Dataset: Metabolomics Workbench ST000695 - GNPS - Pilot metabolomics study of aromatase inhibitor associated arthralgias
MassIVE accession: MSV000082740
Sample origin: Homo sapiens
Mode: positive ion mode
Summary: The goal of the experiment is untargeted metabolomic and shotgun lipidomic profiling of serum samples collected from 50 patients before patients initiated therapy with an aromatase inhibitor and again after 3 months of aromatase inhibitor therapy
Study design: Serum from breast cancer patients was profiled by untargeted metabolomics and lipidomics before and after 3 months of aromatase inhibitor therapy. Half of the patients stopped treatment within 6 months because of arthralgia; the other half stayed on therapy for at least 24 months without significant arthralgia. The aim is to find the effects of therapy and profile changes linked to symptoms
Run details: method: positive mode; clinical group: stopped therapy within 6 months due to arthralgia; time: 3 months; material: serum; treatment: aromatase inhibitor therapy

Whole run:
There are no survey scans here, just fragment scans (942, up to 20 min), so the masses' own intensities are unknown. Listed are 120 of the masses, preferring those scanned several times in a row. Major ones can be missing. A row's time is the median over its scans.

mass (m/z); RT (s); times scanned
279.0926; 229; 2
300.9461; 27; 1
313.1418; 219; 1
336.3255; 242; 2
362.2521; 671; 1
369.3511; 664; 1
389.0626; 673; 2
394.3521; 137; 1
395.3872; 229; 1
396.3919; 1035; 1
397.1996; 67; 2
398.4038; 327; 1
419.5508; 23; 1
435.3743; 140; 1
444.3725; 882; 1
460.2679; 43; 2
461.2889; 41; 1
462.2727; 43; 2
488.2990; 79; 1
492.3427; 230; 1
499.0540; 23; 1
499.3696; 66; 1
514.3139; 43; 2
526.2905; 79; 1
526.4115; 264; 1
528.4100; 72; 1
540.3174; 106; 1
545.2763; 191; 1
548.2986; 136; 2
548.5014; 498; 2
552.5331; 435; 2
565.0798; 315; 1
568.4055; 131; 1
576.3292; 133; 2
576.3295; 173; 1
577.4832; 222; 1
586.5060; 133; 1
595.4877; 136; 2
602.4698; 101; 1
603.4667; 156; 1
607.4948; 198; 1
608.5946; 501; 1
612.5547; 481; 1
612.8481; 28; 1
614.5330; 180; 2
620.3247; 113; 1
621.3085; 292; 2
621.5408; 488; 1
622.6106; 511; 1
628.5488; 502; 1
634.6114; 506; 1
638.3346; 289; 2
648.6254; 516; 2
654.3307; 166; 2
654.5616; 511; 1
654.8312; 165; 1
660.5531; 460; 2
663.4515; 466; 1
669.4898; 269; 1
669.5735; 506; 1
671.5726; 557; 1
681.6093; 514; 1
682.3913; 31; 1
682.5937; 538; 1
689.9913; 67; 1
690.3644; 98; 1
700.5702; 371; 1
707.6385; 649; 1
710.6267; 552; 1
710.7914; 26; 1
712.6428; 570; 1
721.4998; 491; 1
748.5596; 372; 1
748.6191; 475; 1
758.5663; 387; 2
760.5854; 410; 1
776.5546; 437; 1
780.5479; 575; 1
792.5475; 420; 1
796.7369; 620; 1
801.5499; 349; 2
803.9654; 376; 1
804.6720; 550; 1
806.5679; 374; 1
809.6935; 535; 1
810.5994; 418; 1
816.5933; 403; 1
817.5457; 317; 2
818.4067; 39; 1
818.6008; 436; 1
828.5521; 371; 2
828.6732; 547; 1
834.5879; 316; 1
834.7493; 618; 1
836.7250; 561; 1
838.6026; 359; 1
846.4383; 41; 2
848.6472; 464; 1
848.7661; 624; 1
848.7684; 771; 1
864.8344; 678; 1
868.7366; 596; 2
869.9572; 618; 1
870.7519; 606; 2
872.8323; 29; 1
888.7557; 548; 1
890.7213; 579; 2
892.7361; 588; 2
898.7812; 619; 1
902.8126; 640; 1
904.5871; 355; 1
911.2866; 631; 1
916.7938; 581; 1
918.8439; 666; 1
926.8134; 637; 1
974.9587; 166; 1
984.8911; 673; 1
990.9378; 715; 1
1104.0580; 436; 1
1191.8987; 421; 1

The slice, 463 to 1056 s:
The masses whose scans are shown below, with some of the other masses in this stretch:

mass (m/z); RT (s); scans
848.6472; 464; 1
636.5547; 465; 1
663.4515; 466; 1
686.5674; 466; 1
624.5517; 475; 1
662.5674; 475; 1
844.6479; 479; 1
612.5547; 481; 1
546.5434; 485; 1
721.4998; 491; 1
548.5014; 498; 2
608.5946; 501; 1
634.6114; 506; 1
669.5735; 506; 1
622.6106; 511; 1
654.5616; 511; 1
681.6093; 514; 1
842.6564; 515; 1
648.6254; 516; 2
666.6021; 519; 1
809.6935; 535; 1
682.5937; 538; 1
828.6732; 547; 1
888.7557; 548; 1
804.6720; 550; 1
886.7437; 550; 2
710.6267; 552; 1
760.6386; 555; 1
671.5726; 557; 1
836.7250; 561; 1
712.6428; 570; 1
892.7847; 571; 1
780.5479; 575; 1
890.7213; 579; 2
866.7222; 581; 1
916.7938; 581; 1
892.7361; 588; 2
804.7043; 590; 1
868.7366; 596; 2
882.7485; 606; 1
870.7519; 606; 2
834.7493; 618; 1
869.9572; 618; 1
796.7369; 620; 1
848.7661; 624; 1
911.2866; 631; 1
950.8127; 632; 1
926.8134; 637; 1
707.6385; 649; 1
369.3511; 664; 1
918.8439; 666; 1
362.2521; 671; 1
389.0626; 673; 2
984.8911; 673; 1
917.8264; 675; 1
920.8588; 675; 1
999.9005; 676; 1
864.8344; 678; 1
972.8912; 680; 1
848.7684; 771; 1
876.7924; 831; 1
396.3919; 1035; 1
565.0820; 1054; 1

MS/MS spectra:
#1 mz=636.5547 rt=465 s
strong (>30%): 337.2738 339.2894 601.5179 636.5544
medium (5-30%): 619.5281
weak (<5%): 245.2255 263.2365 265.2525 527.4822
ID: Level 3: DG 18:1_18:2 | C39H70O5 | [M+NH4]+.
Fragment ions: 337.2738 C21H37O3+ | 339.2894 C21H39O3+ | 601.5179 C39H69O4+ (H2O + NH3 lost) | 619.5281 C39H71O5+ (NH3 lost) | 636.5544 C39H74NO5+ precursor

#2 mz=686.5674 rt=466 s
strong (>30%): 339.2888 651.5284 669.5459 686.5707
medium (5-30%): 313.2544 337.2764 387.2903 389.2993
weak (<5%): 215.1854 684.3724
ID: C43H76NO5+; most likely C43H72O5 as [M+NH4]+. No structure assigned. Class: Glycerolipids.
Fragment ions: 313.2544 C22H33O+ | 337.2764 C24H35N+• | 339.2888 C21H39O3+ | 387.2903 C25H39O3+ | 669.5459 C43H73O5+ (NH3 lost) | 686.5707 C43H76NO5+ precursor

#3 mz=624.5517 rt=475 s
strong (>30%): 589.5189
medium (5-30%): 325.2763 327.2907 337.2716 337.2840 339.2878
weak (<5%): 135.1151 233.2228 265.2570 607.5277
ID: Ion formula C38H74NO5+; adduct and structure open.
Fragment ions: 325.2763 C23H35N+• | 327.2907 C20H39O3+ | 339.2878 C21H39O3+ | 589.5189 C38H69O4+ (H2O + NH3 lost)

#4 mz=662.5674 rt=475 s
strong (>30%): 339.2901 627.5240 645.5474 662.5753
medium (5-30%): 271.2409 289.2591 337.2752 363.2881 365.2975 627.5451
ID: Ion formula C41H76NO5+; adduct and structure open.
Fragment ions: 271.2409 C20H31+ | 337.2752 C21H37O3+ | 339.2901 C21H39O3+ | 363.2881 C23H39O3+ | 645.5474 C41H73O5+ (NH3 lost) | 662.5753 C41H76NO5+ precursor

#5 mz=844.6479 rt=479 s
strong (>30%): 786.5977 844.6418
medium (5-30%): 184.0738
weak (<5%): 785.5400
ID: Best ion formula, uncertain: C49H92NNaO6P+. Another ion of the same compound would help confirm this. Some main peaks are unassigned, so the spectrum may be mixed.

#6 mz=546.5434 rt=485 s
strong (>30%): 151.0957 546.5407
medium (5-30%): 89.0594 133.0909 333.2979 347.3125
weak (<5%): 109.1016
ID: Small ions: 109.1016 C8H13+, 89.0594 C4H9O2+. Possible markers: 89.0594 (polyethylene glycol unit). No formula scored well. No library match.

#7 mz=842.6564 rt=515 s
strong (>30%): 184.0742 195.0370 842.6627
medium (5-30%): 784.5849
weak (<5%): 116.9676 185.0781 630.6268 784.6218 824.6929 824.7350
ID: phosphatidylcholine; PC 40:2; C48H92NO8P; [M+H]+.
Fragment ions: 184.0742 C5H15NO4P+ | 784.5849 C44H83NO8P+ (C4H10 lost) | 842.6627 C48H93NO8P+ precursor

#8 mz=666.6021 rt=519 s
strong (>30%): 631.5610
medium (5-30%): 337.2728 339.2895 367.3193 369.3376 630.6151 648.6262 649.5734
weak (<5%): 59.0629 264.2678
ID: [M+NH4]+ of DG 38:2, C41H76O5 (rule-based lipid annotation). Sum composition; the individual chains are not resolved.
Fragment ions: 264.2678 C18H34N+ | 337.2728 C21H37O3+ | 339.2895 C21H39O3+ | 367.3193 C23H43O3+ | 369.3376 C23H45O3+ | 649.5734 C41H77O5+ (NH3 lost)

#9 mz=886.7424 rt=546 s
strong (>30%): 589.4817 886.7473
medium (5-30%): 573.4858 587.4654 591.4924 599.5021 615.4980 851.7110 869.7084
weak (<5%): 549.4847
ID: Ion formula C55H100NO7+; adduct and structure open. Class: Glycerolipids.
Fragment ions: 573.4858 C37H65O4+ | 587.4654 C37H63O5+ | 589.4817 C37H65O5+ | 599.5021 C39H67O4+ | 615.4980 C39H67O5+ | 851.7110 C55H95O6+ (H2O + NH3 lost) | 886.7473 C55H100NO7+ precursor

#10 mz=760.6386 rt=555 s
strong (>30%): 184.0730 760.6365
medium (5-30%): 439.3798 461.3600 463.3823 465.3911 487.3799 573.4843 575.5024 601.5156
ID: triacylglycerol; TG 44:4; C47H82O6; [M+NH4]+.
Fragment ions: 439.3798 C27H51O4+ | 487.3799 C31H51O4+ | 575.5024 C37H67O4+ (C10H19NO2 lost)

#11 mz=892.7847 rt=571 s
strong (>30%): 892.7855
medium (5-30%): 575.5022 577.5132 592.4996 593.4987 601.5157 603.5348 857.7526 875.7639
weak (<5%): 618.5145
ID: Best ion formula, uncertain: C55H104NO7+. What was isolated is the M+2 isotope of that ion.

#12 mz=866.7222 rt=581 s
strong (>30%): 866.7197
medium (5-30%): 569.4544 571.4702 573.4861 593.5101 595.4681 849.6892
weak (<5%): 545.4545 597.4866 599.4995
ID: Ion formula C55H96NO6+; adduct and structure open. Class: Glycerolipids.
Fragment ions: 545.4545 C35H61O4+ | 569.4544 C37H61O4+ | 571.4702 C37H63O4+ | 573.4861 C37H65O4+ | 597.4866 C39H65O4+ | 866.7197 C55H96NO6+ precursor

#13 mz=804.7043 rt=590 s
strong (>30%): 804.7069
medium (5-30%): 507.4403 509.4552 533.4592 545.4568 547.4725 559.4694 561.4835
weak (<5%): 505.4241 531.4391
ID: [M+NH4]+ of TG 47:3, C50H90O6 (rule-based lipid annotation). Only the total of carbons and double bonds is known.
Fragment ions: 505.4241 C32H57O4+ | 507.4403 C32H59O4+ | 509.4552 C32H61O4+ | 531.4391 C34H59O4+ | 533.4592 C34H61O4+ | 545.4568 C35H61O4+ | 547.4725 C35H63O4+ | 559.4694 C36H63O4+ | 804.7069 C50H94NO6+ precursor

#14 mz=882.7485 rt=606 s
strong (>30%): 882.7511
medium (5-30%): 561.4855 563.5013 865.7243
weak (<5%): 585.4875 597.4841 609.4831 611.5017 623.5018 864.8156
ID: [M+NH4]+ of TG 53:6, C56H96O6 (rule-based lipid annotation).
Fragment ions: 561.4855 C36H65O4+ | 563.5013 C36H67O4+ | 585.4875 C38H65O4+ | 611.5017 C40H67O4+ | 623.5018 C41H67O4+ | 865.7243 C56H97O6+ (NH3 lost) | 882.7511 C56H100NO6+ precursor

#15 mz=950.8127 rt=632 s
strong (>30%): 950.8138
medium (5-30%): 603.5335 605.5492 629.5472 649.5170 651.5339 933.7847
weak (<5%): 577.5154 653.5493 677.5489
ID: Ion formula C61H108NO6+; adduct and structure open.
Fragment ions: 603.5335 C39H71O4+ | 605.5492 C39H73O4+ | 629.5472 C41H73O4+ | 649.5170 C43H69O4+ | 651.5339 C43H71O4+ | 653.5493 C43H73O4+ | 677.5489 C45H73O4+ | 950.8138 C61H108NO6+ precursor

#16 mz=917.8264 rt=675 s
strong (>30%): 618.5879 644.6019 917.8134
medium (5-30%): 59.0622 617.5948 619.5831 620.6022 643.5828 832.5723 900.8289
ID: Best ion formula, uncertain: C57H109N2O6+. Another ion of the same compound would help confirm this.

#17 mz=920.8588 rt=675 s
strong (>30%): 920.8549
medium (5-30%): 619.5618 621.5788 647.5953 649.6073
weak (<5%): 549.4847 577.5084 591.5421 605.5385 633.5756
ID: Formula only (level 4): ion C58H114NO6+; adduct uncertain.
Fragment ions: 577.5084 C36H67NO4+• | 605.5385 C38H71NO4+• | 621.5788 C40H77O4+ | 647.5953 C42H79O4+ | 920.8549 C58H114NO6+ precursor

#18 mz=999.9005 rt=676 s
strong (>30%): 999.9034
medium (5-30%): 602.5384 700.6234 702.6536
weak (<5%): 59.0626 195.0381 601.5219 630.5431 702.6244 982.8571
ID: Ion formula C63H119N2O6+; adduct and structure open. Another ion of the same compound would help confirm this.
Fragment ions: 601.5219 C39H69O4+ | 602.5384 C35H72NO6+ | 630.5431 C40H72NO4+ | 700.6234 C45H82NO4+ | 702.6244 C44H82N2O4+• | 702.6536 C46H86O4+• | 999.9034 C63H119N2O6+ precursor

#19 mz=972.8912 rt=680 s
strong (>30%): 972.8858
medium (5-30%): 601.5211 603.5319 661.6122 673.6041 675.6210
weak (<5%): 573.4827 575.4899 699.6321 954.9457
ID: Level 4: C62H118NO6+.
Fragment ions: 575.4899 C36H65NO4+• | 601.5211 C39H69O4+ | 603.5319 C39H71O4+ | 661.6122 C43H81O4+ | 673.6041 C43H79NO4+• | 675.6210 C43H81NO4+• | 699.6321 C46H83O4+ | 972.8858 C62H118NO6+ precursor

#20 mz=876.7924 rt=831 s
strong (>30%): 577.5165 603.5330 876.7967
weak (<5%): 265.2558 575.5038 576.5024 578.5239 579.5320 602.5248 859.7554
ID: C55H106NO6+; most likely C55H102O6 as [M+NH4]+. No structure assigned. Class: Glycerolipids.
Fragment ions: 575.5038 C37H67O4+ | 577.5165 C37H69O4+ | 579.5320 C37H71O4+ | 603.5330 C39H71O4+ | 876.7967 C55H106NO6+ precursor

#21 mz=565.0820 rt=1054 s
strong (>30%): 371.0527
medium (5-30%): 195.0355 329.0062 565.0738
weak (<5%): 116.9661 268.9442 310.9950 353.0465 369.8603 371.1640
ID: Candidate ion formulas, none certain: C16H27N2O16P2+ 0.19. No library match.

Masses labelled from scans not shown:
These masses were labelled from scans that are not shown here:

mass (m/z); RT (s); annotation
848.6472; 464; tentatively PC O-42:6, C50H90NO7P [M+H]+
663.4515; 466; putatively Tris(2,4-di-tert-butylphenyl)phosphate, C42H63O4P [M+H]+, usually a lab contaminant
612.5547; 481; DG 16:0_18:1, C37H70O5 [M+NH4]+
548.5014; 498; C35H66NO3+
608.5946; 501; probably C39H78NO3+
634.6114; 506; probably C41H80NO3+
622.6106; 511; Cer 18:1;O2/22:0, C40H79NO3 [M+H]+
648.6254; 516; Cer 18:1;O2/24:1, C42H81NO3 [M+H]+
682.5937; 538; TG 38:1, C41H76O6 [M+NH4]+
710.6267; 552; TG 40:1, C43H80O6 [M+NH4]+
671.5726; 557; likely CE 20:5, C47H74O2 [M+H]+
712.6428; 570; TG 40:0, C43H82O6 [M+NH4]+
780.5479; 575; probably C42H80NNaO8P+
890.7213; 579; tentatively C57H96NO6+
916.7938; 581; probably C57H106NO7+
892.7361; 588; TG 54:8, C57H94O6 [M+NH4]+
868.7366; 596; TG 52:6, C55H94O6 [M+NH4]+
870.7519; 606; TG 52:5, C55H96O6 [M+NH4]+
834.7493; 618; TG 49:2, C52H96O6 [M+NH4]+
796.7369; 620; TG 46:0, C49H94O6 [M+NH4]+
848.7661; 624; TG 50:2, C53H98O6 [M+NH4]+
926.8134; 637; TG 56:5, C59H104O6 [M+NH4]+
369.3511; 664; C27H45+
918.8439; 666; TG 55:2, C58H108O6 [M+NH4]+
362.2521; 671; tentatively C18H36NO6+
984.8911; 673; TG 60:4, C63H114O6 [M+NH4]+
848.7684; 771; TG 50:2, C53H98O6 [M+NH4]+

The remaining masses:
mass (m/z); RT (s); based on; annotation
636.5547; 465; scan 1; DG 18:1_18:2, C39H70O5 [M+NH4]+
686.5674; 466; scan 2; probably C43H72O5 [M+NH4]+
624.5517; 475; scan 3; C38H74NO5+
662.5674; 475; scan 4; C41H76NO5+
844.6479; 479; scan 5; tentatively C49H92NNaO6P+ (the spectrum may be mixed)
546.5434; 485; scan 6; unknown
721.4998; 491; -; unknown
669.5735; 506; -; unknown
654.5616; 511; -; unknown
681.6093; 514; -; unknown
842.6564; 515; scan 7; PC 40:2, C48H92NO8P [M+H]+
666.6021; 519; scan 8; DG 38:2, C41H76O5 [M+NH4]+
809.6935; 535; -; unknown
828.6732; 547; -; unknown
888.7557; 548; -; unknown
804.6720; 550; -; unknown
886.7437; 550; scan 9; C55H100NO7+
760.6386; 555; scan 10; TG 44:4, C47H82O6 [M+NH4]+
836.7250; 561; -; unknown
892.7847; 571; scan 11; perhaps an isotope peak of C55H104NO7+
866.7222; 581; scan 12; C55H96NO6+
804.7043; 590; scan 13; TG 47:3, C50H90O6 [M+NH4]+
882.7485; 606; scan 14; TG 53:6, C56H96O6 [M+NH4]+
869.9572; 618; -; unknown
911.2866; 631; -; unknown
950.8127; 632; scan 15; C61H108NO6+
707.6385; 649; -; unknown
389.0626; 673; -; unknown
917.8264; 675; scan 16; tentatively C57H109N2O6+
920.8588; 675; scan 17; C58H114NO6+
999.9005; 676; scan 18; probably C63H119N2O6+
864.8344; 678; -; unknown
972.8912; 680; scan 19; C62H118NO6+
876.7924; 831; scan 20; probably C55H102O6 [M+NH4]+
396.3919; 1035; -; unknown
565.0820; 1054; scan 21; unknown